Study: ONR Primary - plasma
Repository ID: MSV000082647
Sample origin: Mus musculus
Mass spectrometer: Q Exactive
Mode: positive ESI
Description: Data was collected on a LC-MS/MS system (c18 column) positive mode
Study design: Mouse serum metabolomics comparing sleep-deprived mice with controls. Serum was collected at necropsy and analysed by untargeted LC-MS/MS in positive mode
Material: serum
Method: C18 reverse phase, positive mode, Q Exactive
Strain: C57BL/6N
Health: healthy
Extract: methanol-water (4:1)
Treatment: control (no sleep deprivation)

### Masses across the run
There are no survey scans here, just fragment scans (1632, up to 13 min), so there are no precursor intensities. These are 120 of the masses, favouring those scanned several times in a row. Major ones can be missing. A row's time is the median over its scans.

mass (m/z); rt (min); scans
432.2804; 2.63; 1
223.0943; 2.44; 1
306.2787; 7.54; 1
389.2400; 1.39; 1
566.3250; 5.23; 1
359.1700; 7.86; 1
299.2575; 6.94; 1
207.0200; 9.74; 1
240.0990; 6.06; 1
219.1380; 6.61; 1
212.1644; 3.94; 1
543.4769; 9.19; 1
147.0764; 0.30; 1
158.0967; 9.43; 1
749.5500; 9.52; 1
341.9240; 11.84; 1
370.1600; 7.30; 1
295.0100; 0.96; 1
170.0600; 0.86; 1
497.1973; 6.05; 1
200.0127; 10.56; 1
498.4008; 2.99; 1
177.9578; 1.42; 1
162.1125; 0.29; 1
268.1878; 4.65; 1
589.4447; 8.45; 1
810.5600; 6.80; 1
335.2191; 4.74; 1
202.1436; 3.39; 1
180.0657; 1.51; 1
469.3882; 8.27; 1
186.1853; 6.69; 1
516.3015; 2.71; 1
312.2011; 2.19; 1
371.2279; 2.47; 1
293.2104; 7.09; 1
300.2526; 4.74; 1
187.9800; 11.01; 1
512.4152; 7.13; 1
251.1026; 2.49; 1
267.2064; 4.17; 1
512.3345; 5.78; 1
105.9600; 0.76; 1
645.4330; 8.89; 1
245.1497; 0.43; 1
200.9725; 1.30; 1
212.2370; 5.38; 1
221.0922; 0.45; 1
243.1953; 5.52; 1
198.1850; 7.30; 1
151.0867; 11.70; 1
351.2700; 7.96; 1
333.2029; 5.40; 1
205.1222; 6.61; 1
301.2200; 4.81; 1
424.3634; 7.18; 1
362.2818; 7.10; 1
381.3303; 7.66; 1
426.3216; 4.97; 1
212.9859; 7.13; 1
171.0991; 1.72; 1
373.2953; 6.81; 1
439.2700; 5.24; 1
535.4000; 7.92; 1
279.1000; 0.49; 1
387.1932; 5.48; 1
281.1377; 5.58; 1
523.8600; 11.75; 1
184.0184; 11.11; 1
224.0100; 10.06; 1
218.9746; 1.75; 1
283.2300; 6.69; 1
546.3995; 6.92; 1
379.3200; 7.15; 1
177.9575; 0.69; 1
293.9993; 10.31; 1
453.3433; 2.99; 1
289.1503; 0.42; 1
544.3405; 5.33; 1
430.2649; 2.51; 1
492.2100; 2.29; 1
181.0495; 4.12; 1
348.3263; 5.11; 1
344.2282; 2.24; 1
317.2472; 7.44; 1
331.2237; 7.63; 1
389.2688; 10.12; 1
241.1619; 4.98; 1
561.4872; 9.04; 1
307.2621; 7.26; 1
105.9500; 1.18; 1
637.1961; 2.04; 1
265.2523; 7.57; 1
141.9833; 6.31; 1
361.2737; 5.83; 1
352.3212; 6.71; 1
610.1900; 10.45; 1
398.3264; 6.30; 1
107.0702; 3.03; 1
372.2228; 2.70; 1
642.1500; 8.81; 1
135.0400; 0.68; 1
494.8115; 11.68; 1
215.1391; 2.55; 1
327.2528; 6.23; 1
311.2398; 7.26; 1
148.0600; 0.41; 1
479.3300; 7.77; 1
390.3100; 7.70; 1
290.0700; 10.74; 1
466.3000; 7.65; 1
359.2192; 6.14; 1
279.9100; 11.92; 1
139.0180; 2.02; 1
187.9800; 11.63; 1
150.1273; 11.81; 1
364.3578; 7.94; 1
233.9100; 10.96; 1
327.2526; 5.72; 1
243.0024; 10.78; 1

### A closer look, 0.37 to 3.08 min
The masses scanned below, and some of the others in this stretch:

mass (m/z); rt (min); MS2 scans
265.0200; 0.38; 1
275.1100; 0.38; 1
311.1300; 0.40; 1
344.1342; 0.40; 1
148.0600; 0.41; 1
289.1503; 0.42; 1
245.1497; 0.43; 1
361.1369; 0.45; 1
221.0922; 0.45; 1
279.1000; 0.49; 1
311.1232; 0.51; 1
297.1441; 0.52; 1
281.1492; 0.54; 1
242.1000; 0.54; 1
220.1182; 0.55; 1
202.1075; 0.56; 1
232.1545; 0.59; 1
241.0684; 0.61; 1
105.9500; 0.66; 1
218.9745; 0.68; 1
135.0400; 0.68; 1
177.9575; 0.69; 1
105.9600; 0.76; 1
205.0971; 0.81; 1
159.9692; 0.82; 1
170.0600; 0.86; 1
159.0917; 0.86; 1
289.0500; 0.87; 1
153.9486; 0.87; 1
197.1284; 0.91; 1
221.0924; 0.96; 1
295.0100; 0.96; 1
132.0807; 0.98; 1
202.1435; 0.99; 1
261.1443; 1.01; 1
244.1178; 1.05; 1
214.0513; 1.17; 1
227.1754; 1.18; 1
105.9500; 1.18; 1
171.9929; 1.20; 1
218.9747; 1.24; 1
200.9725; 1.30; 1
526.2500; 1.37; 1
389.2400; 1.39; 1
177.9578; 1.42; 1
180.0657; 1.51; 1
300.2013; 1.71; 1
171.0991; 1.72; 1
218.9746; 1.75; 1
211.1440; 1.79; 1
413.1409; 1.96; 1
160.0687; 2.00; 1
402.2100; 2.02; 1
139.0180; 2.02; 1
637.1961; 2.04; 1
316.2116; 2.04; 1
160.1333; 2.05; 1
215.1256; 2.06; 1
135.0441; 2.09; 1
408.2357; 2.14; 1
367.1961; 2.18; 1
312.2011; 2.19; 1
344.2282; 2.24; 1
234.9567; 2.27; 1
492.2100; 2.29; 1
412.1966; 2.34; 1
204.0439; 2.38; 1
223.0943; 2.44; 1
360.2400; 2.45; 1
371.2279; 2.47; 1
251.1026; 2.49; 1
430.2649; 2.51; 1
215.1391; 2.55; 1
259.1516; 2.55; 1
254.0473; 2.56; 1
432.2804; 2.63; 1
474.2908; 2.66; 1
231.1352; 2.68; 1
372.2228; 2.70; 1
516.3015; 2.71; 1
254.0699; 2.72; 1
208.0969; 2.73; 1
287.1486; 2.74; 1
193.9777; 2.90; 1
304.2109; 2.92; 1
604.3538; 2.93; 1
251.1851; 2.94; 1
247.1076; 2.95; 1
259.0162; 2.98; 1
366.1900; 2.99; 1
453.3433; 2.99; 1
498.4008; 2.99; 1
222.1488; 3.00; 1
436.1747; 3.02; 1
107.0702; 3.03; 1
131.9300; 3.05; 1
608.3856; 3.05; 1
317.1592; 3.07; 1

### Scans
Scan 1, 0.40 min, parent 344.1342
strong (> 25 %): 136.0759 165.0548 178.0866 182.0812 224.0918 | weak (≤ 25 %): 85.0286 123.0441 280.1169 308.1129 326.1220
Composition C15H22NO8+; not identified further. Confidence 1.00. Class: Carboxylic acids and derivatives.
Fragment ions: m/z 85.0286 C4H5O2+ | m/z 123.0441 C7H7O2+ | m/z 136.0759 C8H10NO+ | m/z 165.0548 C9H9O3+ | m/z 178.0866 C10H12NO2+ | m/z 182.0812 C9H12NO3+ | m/z 224.0918 C11H14NO4+ | m/z 280.1169 C14H18NO5+ loss of CH2O2 + H2O | m/z 308.1129 C15H18NO6+ loss of 2 H2O

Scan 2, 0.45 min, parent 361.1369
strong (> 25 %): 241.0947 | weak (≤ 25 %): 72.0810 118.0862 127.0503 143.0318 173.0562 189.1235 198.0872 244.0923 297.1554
C16H22N2NaO6+; most likely C16H22N2O6 as [M+Na]+. No structure assigned. This ion alone may not settle the call. Confidence 0.83.
Fragment ions: m/z 72.0810 C4H10N+ | m/z 118.0862 C5H12NO2+ | m/z 127.0503 C5H7N2O2+ | m/z 143.0318 C4H8NaO4+ | m/z 173.0562 C6H9N2O4+ | m/z 189.1235 C8H17N2O3+ | m/z 241.0947 C12H14N2NaO2+

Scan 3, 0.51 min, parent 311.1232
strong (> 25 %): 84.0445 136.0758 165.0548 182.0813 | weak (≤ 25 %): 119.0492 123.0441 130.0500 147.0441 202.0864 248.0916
[M+H]+, C14H18N2O6, NC(CCC(O)=NC(Cc1ccc(O)cc1)C(=O)O)C(=O)O, Glutamyltyrosine [level 2]. Compound class: Organic acids and derivatives > Carboxylic acids and derivatives.
Fragment ions: m/z 84.0445 C4H6NO+ | m/z 119.0492 C8H7O+ | m/z 123.0441 C7H7O2+ | m/z 130.0500 C5H8NO3+ | m/z 136.0758 C8H10NO+ tyrosine immonium | m/z 147.0441 C9H7O2+ | m/z 165.0548 C9H9O3+ (*C(Cc1ccc(O)cc1)C(=O)O) | m/z 182.0813 C9H12NO3+ | m/z 202.0864 C12H12NO2+ | m/z 248.0916 C13H14NO4+ loss of CH5NO2

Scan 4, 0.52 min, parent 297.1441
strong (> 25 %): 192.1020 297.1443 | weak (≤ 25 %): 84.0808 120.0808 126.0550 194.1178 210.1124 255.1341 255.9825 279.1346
C14H21N2O5+; most likely C14H20N2O5 as [M+H]+. No structure assigned. Confidence 0.86. Class: Carboxylic acids and derivatives.
Fragment ions: m/z 84.0808 C5H10N+ | m/z 120.0808 C8H10N+ | m/z 126.0550 C6H8NO2+ | m/z 192.1020 C11H14NO2+ | m/z 194.1178 C11H16NO2+ | m/z 210.1124 C11H16NO3+ loss of C3H5NO2 | m/z 255.1341 C12H19N2O4+ loss of C2H2O | m/z 279.1346 C14H19N2O4+ loss of H2O | m/z 297.1443 precursor
Candidates for C14H20N2O5 [M+H]+, with the chance of each: CC(=O)NC(CCCCn1cc(O)c(=O)cc1C)C(=O)O (in silico) (10%) | CC(=O)NC(CCCCn1ccc(=O)c(O)c1C)C(=O)O (in silico) (5%) | CC(=O)NC(CCCCNCC(=O)c1ccco1)C(=O)O (in silico) (3%) | something else (82%)

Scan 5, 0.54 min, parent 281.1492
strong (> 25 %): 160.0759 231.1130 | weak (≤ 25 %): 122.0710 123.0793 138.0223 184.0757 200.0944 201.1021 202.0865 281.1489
C14H21N2O4+; most likely C14H20N2O4 as [M+H]+. No structure assigned. A better scan would help confirm this. Confidence 0.73.
Fragment ions: m/z 160.0759 C10H10NO+ | m/z 201.1021 C12H13N2O+ | m/z 202.0865 C12H12NO2+ | m/z 231.1130 C13H15N2O2+ | m/z 281.1489 precursor

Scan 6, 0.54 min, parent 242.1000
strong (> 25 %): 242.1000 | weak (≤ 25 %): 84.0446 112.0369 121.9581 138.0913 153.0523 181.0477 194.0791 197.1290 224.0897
[M+Na]+ of pantothenic acid (C9H17NO5); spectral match. CC(C)(CO)C(O)C(=O)NCCC(=O)O. (Organic oxygen compounds / Organooxygen compounds).
Fragment ions: m/z 112.0369 C3H7NNaO2+ | m/z 153.0523 C6H10NaO3+ loss of C3H7NO2 | m/z 194.0791 C8H13NNaO3+ loss of CH4O2 | m/z 224.0897 C9H15NNaO4+ loss of H2O | m/z 242.1000 precursor

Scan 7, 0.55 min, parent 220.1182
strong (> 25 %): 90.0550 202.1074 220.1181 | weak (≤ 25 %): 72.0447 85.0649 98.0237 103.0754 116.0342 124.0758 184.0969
Comes out with scan 6, and together they fit one molecule, C9H17NO5, as [M+Na]+ there and [M+H]+ here. [M+H]+, C9H17NO5, OCC(C)(C)C(O)C(=O)NCCC(=O)O, pantothenic acid [level 2]. (Organic oxygen compounds / Organooxygen compounds).
Fragment ions: m/z 72.0447 C3H6NO+ | m/z 85.0649 C5H9O+ | m/z 90.0550 C3H8NO2+ | m/z 98.0237 C4H4NO2+ | m/z 103.0754 C5H11O2+ (*C(O)C(C)(C)CO) | m/z 116.0342 C4H6NO3+ (*C(=O)NCCC(=O)O) | m/z 124.0758 C7H10NO+ | m/z 184.0969 C9H14NO3+ loss of 2 H2O | m/z 202.1074 C9H16NO4+ loss of H2O | m/z 220.1181 precursor

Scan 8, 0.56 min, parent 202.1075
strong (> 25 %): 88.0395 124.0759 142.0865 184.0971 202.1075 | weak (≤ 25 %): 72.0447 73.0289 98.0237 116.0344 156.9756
Composition C9H16NO4+; not identified further. Confidence 1.00.
Fragment ions: m/z 72.0447 C3H6NO+ | m/z 73.0289 C3H5O2+ | m/z 88.0395 C3H6NO2+ | m/z 98.0237 C4H4NO2+ | m/z 116.0344 C4H6NO3+ loss of C5H10O | m/z 124.0759 C7H10NO+ loss of C2H6O3 | m/z 142.0865 C7H12NO2+ loss of C2H4O2 | m/z 184.0971 C9H14NO3+ loss of H2O | m/z 202.1075 precursor

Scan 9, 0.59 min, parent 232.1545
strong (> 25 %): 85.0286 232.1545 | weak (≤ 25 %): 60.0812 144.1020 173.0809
Lipid: CAR 4:0 (C11H21NO4, [M+H]+).
Fragment ions: m/z 60.0812 C3H10N+ | m/z 85.0286 C4H5O2+ | m/z 173.0809 C8H13O4+ loss of C3H9N | m/z 232.1545 precursor

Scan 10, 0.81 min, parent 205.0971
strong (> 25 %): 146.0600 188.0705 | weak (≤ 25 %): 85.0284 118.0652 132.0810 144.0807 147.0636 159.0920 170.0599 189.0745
[M+H]+ of Tryptophan (C11H12N2O2); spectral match. NC(Cc1c[nH]c2ccccc12)C(=O)O Ambiguous: O=C(O)CNCc1c[nH]c2ccccc12 fits too. Compound class: Indoles and derivatives.
Fragment ions: m/z 118.0652 C8H8N+ loss of C3H5NO2 | m/z 132.0810 C9H10N+ loss of C2H3NO2 | m/z 144.0807 C10H10N+ loss of CH3NO2 | m/z 146.0600 C9H8NO+ loss of C2H5NO | m/z 159.0920 C10H11N2+ loss of CH2O2 | m/z 170.0599 C11H8NO+ loss of H2O + NH3 | m/z 188.0705 C11H10NO2+ loss of NH3

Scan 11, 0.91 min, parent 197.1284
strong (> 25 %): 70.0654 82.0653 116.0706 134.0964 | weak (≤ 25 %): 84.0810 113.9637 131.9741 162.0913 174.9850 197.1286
Composition C10H17N2O2+; not identified further. Confidence 1.00. Class: Carboxylic acids and derivatives.
Fragment ions: m/z 70.0654 C4H8N+ | m/z 82.0653 C5H8N+ | m/z 116.0706 C5H10NO2+ loss of C5H7N | m/z 134.0964 C9H12N+ loss of CH5NO2 | m/z 162.0913 C10H12NO+ loss of H2O + NH3 | m/z 197.1286 precursor

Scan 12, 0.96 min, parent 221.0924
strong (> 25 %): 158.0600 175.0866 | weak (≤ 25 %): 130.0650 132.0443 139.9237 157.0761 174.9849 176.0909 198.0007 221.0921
C11H13N2O3+; most likely C11H12N2O3 as [M+H]+. No structure assigned. Confidence 0.96. Class: Indoles and derivatives.
Fragment ions: m/z 130.0650 C9H8N+ loss of C2H5NO3 | m/z 132.0443 C8H6NO+ loss of C3H7NO2 | m/z 157.0761 C10H9N2+ loss of CH2O2 + H2O | m/z 158.0600 C10H8NO+ loss of CH5NO2 | m/z 175.0866 C10H11N2O+ loss of CH2O2 | m/z 221.0921 precursor
Candidates for C11H12N2O3 [M+H]+, with the chance of each: Oxindolylalanine, NC(CC1C(=O)Nc2ccccc21)C(=O)O (59%) | O=C(O)C1CC2c3ccccc3NOC2N1 (4%) | 2-(3-amino-2-oxo-3,4-dihydro-1H-quinolin-4-yl)acetic acid, NC1C(=O)Nc2ccccc2C1CC(=O)O (4%) | O=C(O)C1CC2(O)c3ccccc3NC2N1 (3%) | something else (30%)

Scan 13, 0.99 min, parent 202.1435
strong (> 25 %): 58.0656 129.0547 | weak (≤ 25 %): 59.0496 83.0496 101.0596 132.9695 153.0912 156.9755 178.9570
Composition C10H20NO3+; not identified further. Confidence 0.99.
Fragment ions: m/z 58.0656 C3H8N+ | m/z 59.0496 C3H7O+ | m/z 101.0596 C5H9O2+ | m/z 129.0547 C6H9O3+ loss of C4H11N | m/z 153.0912 C9H13O2+

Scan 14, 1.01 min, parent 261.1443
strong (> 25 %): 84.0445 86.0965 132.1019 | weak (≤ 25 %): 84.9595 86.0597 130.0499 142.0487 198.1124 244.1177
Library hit: gamma-Glutamylleucine; C11H20N2O5; [M+H]+; C(=O)(O)C(CC(C)C)N=C(O)CCC(N)C(=O)O. Stereochemistry is not determined. Class: Organic acids and derivatives > Carboxylic acids and derivatives.
Fragment ions: m/z 84.0445 C4H6NO+ | m/z 86.0597 C4H8NO+ | m/z 86.0965 C5H12N+ | m/z 130.0499 C5H8NO3+ | m/z 132.1019 C6H14NO2+ | m/z 198.1124 C10H16NO3+ loss of CH5NO2 | m/z 244.1177 C11H18NO5+ loss of NH3

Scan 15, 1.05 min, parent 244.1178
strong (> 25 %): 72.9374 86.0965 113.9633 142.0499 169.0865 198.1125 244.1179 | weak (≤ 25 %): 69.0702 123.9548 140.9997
Appears at about the same time as scan 14, and the two masses fit one molecule, C11H20N2O5, as [M+H]+ there and [M+H-NH3]+ here. The ion is then C11H18NO5+.
Fragment ions: m/z 69.0702 C5H9+ | m/z 86.0965 C5H12N+ | m/z 142.0499 C6H8NO3+ | m/z 169.0865 C9H13O3+ loss of C2H5NO2 | m/z 198.1125 C10H16NO3+ loss of CH2O2 | m/z 244.1179 precursor
Candidates for C11H17NO5 [M+H]+, with the chance of each: CC(C)CC(NC(=O)C1=COCCO1)C(=O)O (18%) | CCC(C)C(NC(=O)C1=COCCO1)C(=O)O (17%) | CC(C)CC(C(=O)O)N1CC(C(=O)O)CC1=O (7%) | something else (58%)

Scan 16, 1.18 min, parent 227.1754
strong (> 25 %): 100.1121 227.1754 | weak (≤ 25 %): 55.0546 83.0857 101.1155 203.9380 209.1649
Composition C12H23N2O2+; not identified further. Confidence 1.00.
Fragment ions: m/z 83.0857 C6H11+ | m/z 100.1121 C6H14N+ | m/z 209.1649 C12H21N2O+ loss of H2O | m/z 227.1754 precursor

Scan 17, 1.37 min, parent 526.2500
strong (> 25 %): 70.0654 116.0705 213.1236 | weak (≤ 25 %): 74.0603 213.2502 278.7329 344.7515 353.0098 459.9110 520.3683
C23H36N5O9+; most likely C23H35N5O9 as [M+H]+. No structure assigned. Confidence 0.95.
Fragment ions: m/z 70.0654 C4H8N+ | m/z 74.0603 C3H8NO+ | m/z 116.0705 C5H10NO2+ | m/z 213.1236 C10H17N2O3+

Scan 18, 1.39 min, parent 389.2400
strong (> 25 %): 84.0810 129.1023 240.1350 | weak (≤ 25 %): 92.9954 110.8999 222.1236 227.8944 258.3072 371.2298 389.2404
C17H33N4O6+; most likely C17H32N4O6 as [M+H]+. No structure assigned. Confidence 0.96. Class: Polypeptides.
Fragment ions: m/z 84.0810 C5H10N+ | m/z 129.1023 C6H13N2O+ | m/z 240.1350 C11H18N3O3+ | m/z 371.2298 C17H31N4O5+ loss of H2O | m/z 389.2404 precursor
Candidates for C17H32N4O6 [M+H]+, with the chance of each: Glu-Lys-Leu, CC(C)CC(NC(=O)C(CCCCN)NC(=O)C(N)CCC(=O)O)C(=O)O (14%) | Glu-Lys-Ile, CCC(C)C(NC(=O)C(CCCCN)NC(=O)C(N)CCC(=O)O)C(=O)O (5%) | something else (81%)

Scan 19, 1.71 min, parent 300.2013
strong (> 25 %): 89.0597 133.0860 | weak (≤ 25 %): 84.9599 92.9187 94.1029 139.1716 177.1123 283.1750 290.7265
[M+NH4]+ of C12H26O7: Hexaethylene glycol, OCCOCCOCCOCCOCCOCCO. Confidence 0.93. Class: Organooxygen compounds.
Fragment ions: m/z 89.0597 C4H9O2+ (*CCOCCO) | m/z 133.0860 C6H13O3+ (*CCOCCOCCO) | m/z 283.1750 C12H27O7+ loss of NH3
Candidates for C12H26O7 [M+NH4]+, with the chance of each: Hexaethylene glycol, OCCOCCOCCOCCOCCOCCO (93%) | something else (7%)

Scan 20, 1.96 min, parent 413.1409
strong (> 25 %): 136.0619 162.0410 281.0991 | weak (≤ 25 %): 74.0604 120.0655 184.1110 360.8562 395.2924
Neutral formula C15H20N6O8 ([M+H]+); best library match N6-Threonylcarbamoyladenosine, SMILES CC(O)C(NC(=O)Nc1ncnc2c1ncn2C1OC(CO)C(O)C1O)C(=O)O. Belongs to Purine nucleosides.
Fragment ions: m/z 74.0604 C3H8NO+ | m/z 120.0655 C4H10NO3+ (*NC(C(=O)O)C(C)O) | m/z 136.0619 C5H6N5+ protonated adenine | m/z 162.0410 C6H4N5O+ | m/z 281.0991 C10H13N6O4+ (*n1cnc2c(NC(=O)NC(C(=O)O)C(C)O)ncnc21)

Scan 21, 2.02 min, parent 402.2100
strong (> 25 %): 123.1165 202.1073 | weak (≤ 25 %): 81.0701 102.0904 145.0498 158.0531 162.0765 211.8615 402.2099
C19H32NO8+; most likely C19H31NO8 as [M+H]+. No structure assigned. Confidence 0.98. Class: Carboxylic acids and derivatives.
Fragment ions: m/z 81.0701 C6H9+ | m/z 123.1165 C9H15+ | m/z 145.0498 C6H9O4+ | m/z 162.0765 C6H12NO4+ | m/z 202.1073 C9H16NO4+ | m/z 402.2099 precursor
Candidates for C19H31NO8 [M+H]+, with the chance of each: CC1(C)CC(OC(=O)CCC(=O)O)CC(C)(C)N1CCOC(=O)CCC(=O)O (in silico) (22%) | something else (78%)

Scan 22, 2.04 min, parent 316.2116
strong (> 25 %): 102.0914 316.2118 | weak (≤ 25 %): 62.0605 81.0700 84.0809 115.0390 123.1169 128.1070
C16H30NO5+; most likely C16H29NO5 as [M+H]+. No structure assigned. Confidence 0.91. Class: Fatty Acyls.
Fragment ions: m/z 62.0605 C2H8NO+ | m/z 81.0700 C6H9+ | m/z 102.0914 C5H12NO+ | m/z 115.0390 C5H7O3+ | m/z 123.1169 C9H15+ | m/z 316.2118 precursor
Candidates for C16H29NO5 [M+H]+, with the chance of each: COC(=O)CCC(=O)OCCN1C(C)(C)CC(O)CC1(C)C (11%) | CC1(C)CC(OC(=O)CCCC(=O)O)CC(C)(C)N1CCO (in silico) (3%) | COC(=O)CCC(=O)OC1CC(C)(C)N(CCO)C(C)(C)C1 (in silico) (3%) | something else (83%)

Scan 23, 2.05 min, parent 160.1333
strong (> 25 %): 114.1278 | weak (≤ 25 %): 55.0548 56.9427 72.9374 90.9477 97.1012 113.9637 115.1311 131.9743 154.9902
Composition C8H18NO2+; not identified further. Confidence 1.00. Class: Carboxylic acids and derivatives.
Fragment ions: m/z 114.1278 C7H16N+ loss of CH2O2

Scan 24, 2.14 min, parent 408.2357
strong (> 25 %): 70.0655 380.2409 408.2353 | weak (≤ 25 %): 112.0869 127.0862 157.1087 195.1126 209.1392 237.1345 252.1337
C18H30N7O4+; most likely C18H29N7O4 as [M+H]+. No structure assigned. Confidence 0.97. Class: Carboxylic acids and derivatives.
Fragment ions: m/z 70.0655 C4H8N+ | m/z 112.0869 C5H10N3+ | m/z 127.0862 C6H11N2O+ | m/z 157.1087 C6H13N4O+ | m/z 195.1126 C10H15N2O2+ | m/z 209.1392 C10H17N4O+ | m/z 237.1345 C11H17N4O2+ | m/z 252.1337 C12H18N3O3+ | m/z 380.2409 C17H30N7O3+ loss of CO | m/z 408.2353 precursor
Candidates for C18H29N7O4 [M+H]+, with the chance of each: N=C(N)NCCCC1NC(=O)C2CCCN2C(=O)C2CCCN2C(=O)CNC1=O (in silico) (14%) | N=C(N)NCCCC1NC(=O)CNC(=O)C2CCCN2C(=O)C2CCCN2C1=O (in silico) (5%) | something else (81%)

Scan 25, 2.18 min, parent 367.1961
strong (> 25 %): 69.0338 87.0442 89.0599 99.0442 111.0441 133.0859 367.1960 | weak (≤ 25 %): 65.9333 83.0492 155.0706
C16H31O9+; most likely C16H30O9 as [M+H]+. No structure assigned. Confidence 0.74.
Fragment ions: m/z 69.0338 C4H5O+ | m/z 83.0492 C5H7O+ | m/z 87.0442 C4H7O2+ | m/z 89.0599 C4H9O2+ | m/z 99.0442 C5H7O2+ | m/z 111.0441 C6H7O2+ | m/z 133.0859 C6H13O3+ | m/z 155.0706 C8H11O3+ | m/z 367.1960 precursor
Candidates for C16H30O9 [M+H]+, with the chance of each: OCCOCCOCCOC=COC=COCCOCCOCCO (40%) | OCCOCCOCCOC1COC2C(OCCOCCO)COC12 (in silico) (6%) | something else (54%)

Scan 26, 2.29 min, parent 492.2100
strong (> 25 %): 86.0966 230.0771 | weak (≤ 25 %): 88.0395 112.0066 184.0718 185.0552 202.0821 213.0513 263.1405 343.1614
C19H34N5O8S+; most likely C19H33N5O8S as [M+H]+. No structure assigned. Confidence 0.98. Class: Polypeptides.
Fragment ions: m/z 86.0966 C5H12N+ | m/z 88.0395 C3H6NO2+ | m/z 112.0066 CH6NO3S+ | m/z 184.0718 C7H10N3O3+ | m/z 185.0552 C7H9N2O4+ | m/z 202.0821 C7H12N3O4+ | m/z 213.0513 C8H9N2O5+ | m/z 230.0771 C8H12N3O5+ | m/z 343.1614 C14H23N4O6+
Candidates for C19H33N5O8S [M+H]+, with the chance of each: CSCCC(NC(=O)C(CC(C)C)NC(=O)C(CC(=O)O)NC(=O)C(N)CC(N)=O)C(=O)O (in silico) (13%) | CCC(C)C(NC(=O)C(CC(=O)O)NC(=O)C(N)CC(N)=O)C(=O)NC(CCSC)C(=O)O (in silico) (7%) | something else (80%)

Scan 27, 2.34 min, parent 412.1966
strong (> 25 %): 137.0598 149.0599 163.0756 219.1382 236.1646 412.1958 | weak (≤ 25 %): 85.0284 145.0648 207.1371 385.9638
C20H30NO8+; most likely C20H29NO8 as [M+H]+. No structure assigned. Confidence 0.96.
Fragment ions: m/z 85.0284 C4H5O2+ | m/z 137.0598 C8H9O2+ | m/z 145.0648 C10H9O+ | m/z 149.0599 C9H9O2+ | m/z 163.0756 C10H11O2+ | m/z 207.1371 C13H19O2+ | m/z 219.1382 C14H19O2+ | m/z 236.1646 C14H22NO2+ | m/z 412.1958 precursor

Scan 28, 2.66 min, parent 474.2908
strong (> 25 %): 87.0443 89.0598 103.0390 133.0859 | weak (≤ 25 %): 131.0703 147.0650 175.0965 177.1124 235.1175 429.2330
C20H44NO11+; most likely C20H40O11 as [M+NH4]+. No structure assigned. Confidence 0.97.
Fragment ions: m/z 87.0443 C4H7O2+ | m/z 89.0598 C4H9O2+ | m/z 103.0390 C4H7O3+ | m/z 131.0703 C6H11O3+ | m/z 133.0859 C6H13O3+ | m/z 147.0650 C6H11O4+ | m/z 175.0965 C8H15O4+ | m/z 177.1124 C8H17O4+ | m/z 235.1175 C10H19O6+ | m/z 429.2330 C18H37O11+ loss of C2H7N
Candidates for C20H40O11 [M+NH4]+, with the chance of each: CCOC(=O)COCCOCCOCCOCCOCCOCCOCCOCCO (in silico) (19%) | something else (81%)

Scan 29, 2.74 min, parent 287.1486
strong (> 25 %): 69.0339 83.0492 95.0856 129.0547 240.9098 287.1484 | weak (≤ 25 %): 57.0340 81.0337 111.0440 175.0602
Level 4: C14H22O6 | [M+H]+.
Fragment ions: m/z 57.0340 C3H5O+ | m/z 69.0339 C4H5O+ | m/z 81.0337 C5H5O+ | m/z 83.0492 C5H7O+ | m/z 95.0856 C7H11+ | m/z 111.0440 C6H7O2+ | m/z 129.0547 C6H9O3+ | m/z 175.0602 C7H11O5+ | m/z 287.1484 precursor

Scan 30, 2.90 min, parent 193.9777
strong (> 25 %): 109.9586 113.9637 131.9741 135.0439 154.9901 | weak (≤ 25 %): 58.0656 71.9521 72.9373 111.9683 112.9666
Reads as inorganic or metal-containing ion. Confidence 0.80.

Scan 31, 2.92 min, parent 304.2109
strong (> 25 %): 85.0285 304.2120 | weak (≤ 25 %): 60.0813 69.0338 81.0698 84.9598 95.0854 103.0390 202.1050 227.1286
Lipid: CAR 8:0;O (C15H29NO5, [M+H]+). The places of the oxygens and of any double bond are not determined.
Fragment ions: m/z 60.0813 C3H10N+ | m/z 69.0338 C4H5O+ | m/z 81.0698 C6H9+ | m/z 85.0285 C4H5O2+ | m/z 95.0854 C7H11+ | m/z 103.0390 C4H7O3+ | m/z 227.1286 C12H19O4+ | m/z 304.2120 precursor

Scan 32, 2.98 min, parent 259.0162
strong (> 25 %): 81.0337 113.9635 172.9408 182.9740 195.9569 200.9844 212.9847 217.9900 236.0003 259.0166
Reads as inorganic or metal-containing ion. Confidence 0.80.

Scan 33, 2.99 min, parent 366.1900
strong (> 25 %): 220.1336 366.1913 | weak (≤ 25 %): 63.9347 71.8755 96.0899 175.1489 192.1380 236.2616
Best ion formula, uncertain: C19H28NO6+. A better scan would help confirm this. Confidence 0.85.
Fragment ions: m/z 192.1380 C12H18NO+ | m/z 220.1336 C13H18NO2+ | m/z 366.1913 precursor

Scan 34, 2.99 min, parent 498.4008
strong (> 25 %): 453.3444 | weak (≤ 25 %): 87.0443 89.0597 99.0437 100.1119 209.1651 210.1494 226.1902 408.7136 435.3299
Best ion formula, uncertain: C26H52N5O4+. Confidence 0.59.
Fragment ions: m/z 87.0443 C4H7O2+ | m/z 99.0437 C5H7O2+ | m/z 100.1119 C6H14N+ | m/z 209.1651 C12H21N2O+ | m/z 210.1494 C12H20NO2+ | m/z 453.3444 C24H45N4O4+ loss of C2H7N
Candidates for C26H48N4O4 [M+NH4]+, with the chance of each: O=C1CCCCCCC(=O)NCCCCCCNC(=O)CCCCC(=O)NCCCCCCN1 (in silico) (17%) | something else (83%)

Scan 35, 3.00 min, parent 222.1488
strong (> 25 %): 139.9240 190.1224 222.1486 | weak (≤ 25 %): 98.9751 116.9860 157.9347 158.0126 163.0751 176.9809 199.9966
Best ion formula, uncertain: C13H20NO2+. A better scan would help confirm this.

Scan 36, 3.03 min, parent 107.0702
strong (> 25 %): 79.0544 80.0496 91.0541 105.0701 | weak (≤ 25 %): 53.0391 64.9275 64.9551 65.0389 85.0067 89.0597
Composition C4H11O3+; not identified further. A better scan would help confirm this. Some main peaks are unassigned, so the spectrum may be mixed.

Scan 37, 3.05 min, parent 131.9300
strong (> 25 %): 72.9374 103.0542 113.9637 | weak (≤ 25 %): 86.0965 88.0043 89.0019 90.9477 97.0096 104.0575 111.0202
Likely iron adduct ion: FeC2H3NCl+. A better scan would help confirm this. Confidence 0.95.

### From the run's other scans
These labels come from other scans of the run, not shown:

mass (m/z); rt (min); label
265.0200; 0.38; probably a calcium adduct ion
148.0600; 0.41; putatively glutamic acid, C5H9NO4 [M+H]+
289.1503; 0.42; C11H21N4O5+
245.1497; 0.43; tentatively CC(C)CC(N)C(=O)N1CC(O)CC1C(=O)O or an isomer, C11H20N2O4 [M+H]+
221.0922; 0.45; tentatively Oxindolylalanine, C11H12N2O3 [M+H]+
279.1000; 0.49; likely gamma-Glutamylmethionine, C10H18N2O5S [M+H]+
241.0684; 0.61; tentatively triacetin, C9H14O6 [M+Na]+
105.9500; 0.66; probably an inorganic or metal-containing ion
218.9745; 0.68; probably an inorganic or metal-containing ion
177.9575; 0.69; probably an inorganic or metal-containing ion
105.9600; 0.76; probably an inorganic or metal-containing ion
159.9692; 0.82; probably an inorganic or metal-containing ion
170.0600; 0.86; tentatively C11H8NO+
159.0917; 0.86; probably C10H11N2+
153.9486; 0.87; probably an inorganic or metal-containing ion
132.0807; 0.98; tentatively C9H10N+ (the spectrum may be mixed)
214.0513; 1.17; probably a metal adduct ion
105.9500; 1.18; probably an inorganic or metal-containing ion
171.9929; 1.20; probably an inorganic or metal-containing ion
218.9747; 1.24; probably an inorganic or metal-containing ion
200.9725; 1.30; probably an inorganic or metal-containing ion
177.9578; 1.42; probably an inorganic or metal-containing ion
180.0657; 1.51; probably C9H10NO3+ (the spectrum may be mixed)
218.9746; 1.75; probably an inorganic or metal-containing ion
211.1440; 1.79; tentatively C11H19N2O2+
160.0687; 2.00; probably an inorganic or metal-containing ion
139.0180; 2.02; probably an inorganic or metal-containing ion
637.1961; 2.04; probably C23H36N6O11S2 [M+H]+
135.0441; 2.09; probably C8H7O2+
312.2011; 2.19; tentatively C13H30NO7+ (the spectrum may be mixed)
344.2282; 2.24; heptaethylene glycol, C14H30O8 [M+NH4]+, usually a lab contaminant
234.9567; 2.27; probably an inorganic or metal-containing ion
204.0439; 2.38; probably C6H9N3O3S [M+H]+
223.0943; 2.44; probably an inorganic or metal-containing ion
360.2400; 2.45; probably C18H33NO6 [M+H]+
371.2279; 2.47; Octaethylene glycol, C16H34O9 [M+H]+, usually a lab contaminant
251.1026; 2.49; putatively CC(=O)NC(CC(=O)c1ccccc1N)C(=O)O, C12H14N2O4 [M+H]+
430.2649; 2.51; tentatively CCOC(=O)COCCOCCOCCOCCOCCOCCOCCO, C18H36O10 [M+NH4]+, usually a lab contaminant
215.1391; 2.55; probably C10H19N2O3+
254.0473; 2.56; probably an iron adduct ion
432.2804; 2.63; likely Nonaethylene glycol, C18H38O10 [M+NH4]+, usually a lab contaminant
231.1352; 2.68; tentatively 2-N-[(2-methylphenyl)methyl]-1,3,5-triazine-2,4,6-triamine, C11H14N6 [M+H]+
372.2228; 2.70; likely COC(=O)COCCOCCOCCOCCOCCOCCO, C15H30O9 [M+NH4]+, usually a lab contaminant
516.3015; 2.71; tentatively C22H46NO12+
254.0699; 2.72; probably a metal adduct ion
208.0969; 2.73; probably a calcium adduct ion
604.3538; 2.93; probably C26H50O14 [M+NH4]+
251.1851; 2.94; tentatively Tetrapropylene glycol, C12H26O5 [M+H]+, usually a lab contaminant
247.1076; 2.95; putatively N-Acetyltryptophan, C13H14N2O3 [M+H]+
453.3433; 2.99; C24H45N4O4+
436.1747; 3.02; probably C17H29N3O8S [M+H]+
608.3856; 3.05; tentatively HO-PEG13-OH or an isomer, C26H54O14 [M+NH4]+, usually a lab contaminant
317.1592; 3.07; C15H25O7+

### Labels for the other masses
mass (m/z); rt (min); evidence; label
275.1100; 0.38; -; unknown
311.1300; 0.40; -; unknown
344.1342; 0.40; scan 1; C15H22NO8+
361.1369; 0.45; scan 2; probably C16H22N2O6 [M+Na]+
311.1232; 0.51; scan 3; putatively Glutamyltyrosine, C14H18N2O6 [M+H]+
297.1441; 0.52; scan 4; probably C14H20N2O5 [M+H]+
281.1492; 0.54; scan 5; probably C14H20N2O4 [M+H]+
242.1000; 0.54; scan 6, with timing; probably [M+Na]+ of the molecule that gives 220.1182 (putatively pantothenic acid)
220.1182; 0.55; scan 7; putatively pantothenic acid, C9H17NO5 [M+H]+
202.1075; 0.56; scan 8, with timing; probably [M+H-H2O]+ of the molecule that gives 220.1182 (putatively pantothenic acid)
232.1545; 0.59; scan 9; CAR 4:0, C11H21NO4 [M+H]+
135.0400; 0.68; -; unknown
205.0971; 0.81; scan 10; putatively Tryptophan or an isomer, C11H12N2O2 [M+H]+
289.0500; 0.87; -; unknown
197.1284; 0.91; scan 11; C10H17N2O2+
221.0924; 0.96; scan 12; probably C11H12N2O3 [M+H]+
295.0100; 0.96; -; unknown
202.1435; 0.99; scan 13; C10H20NO3+
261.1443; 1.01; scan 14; putatively gamma-Glutamylleucine or an isomer, C11H20N2O5 [M+H]+
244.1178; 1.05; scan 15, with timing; probably [M+H-NH3]+ of the molecule that gives 261.1443 (putatively gamma-Glutamylleucine or an isomer)
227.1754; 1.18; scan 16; C12H23N2O2+
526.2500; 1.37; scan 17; probably C23H35N5O9 [M+H]+
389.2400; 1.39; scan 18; probably C17H32N4O6 [M+H]+
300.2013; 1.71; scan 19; Hexaethylene glycol, C12H26O7 [M+NH4]+, usually a lab contaminant
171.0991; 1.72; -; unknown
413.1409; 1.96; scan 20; putatively N6-Threonylcarbamoyladenosine, C15H20N6O8 [M+H]+
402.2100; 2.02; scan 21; probably C19H31NO8 [M+H]+
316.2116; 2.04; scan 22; probably C16H29NO5 [M+H]+
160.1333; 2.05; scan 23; C8H18NO2+
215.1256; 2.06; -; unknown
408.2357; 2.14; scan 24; probably C18H29N7O4 [M+H]+
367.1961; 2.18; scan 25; probably C16H30O9 [M+H]+
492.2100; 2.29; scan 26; probably C19H33N5O8S [M+H]+
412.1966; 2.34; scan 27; probably C20H29NO8 [M+H]+
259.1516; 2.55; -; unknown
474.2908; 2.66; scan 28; probably C20H40O11 [M+NH4]+
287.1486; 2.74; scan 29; probably C14H22O6 [M+H]+
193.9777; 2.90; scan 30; probably an inorganic or metal-containing ion
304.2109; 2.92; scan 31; CAR 8:0;O, C15H29NO5 [M+H]+
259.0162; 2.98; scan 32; probably an inorganic or metal-containing ion
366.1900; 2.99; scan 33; tentatively C19H28NO6+
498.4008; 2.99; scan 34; tentatively C26H52N5O4+
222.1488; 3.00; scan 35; tentatively C13H20NO2+
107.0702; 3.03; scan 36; probably C4H11O3+ (the spectrum may be mixed)
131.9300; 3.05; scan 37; probably an iron adduct ion

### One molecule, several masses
- At 0.55 min, 3 masses probably come from one molecule, putatively pantothenic acid (C9H17NO5): 220.1182 [M+H]+, 242.1000 [M+Na]+ and 202.1075 [M+H-H2O]+.
- At 1.01 min, 2 masses probably come from one molecule, putatively gamma-Glutamylleucine or an isomer (C11H20N2O5): 261.1443 [M+H]+ and 244.1178 [M+H-NH3]+.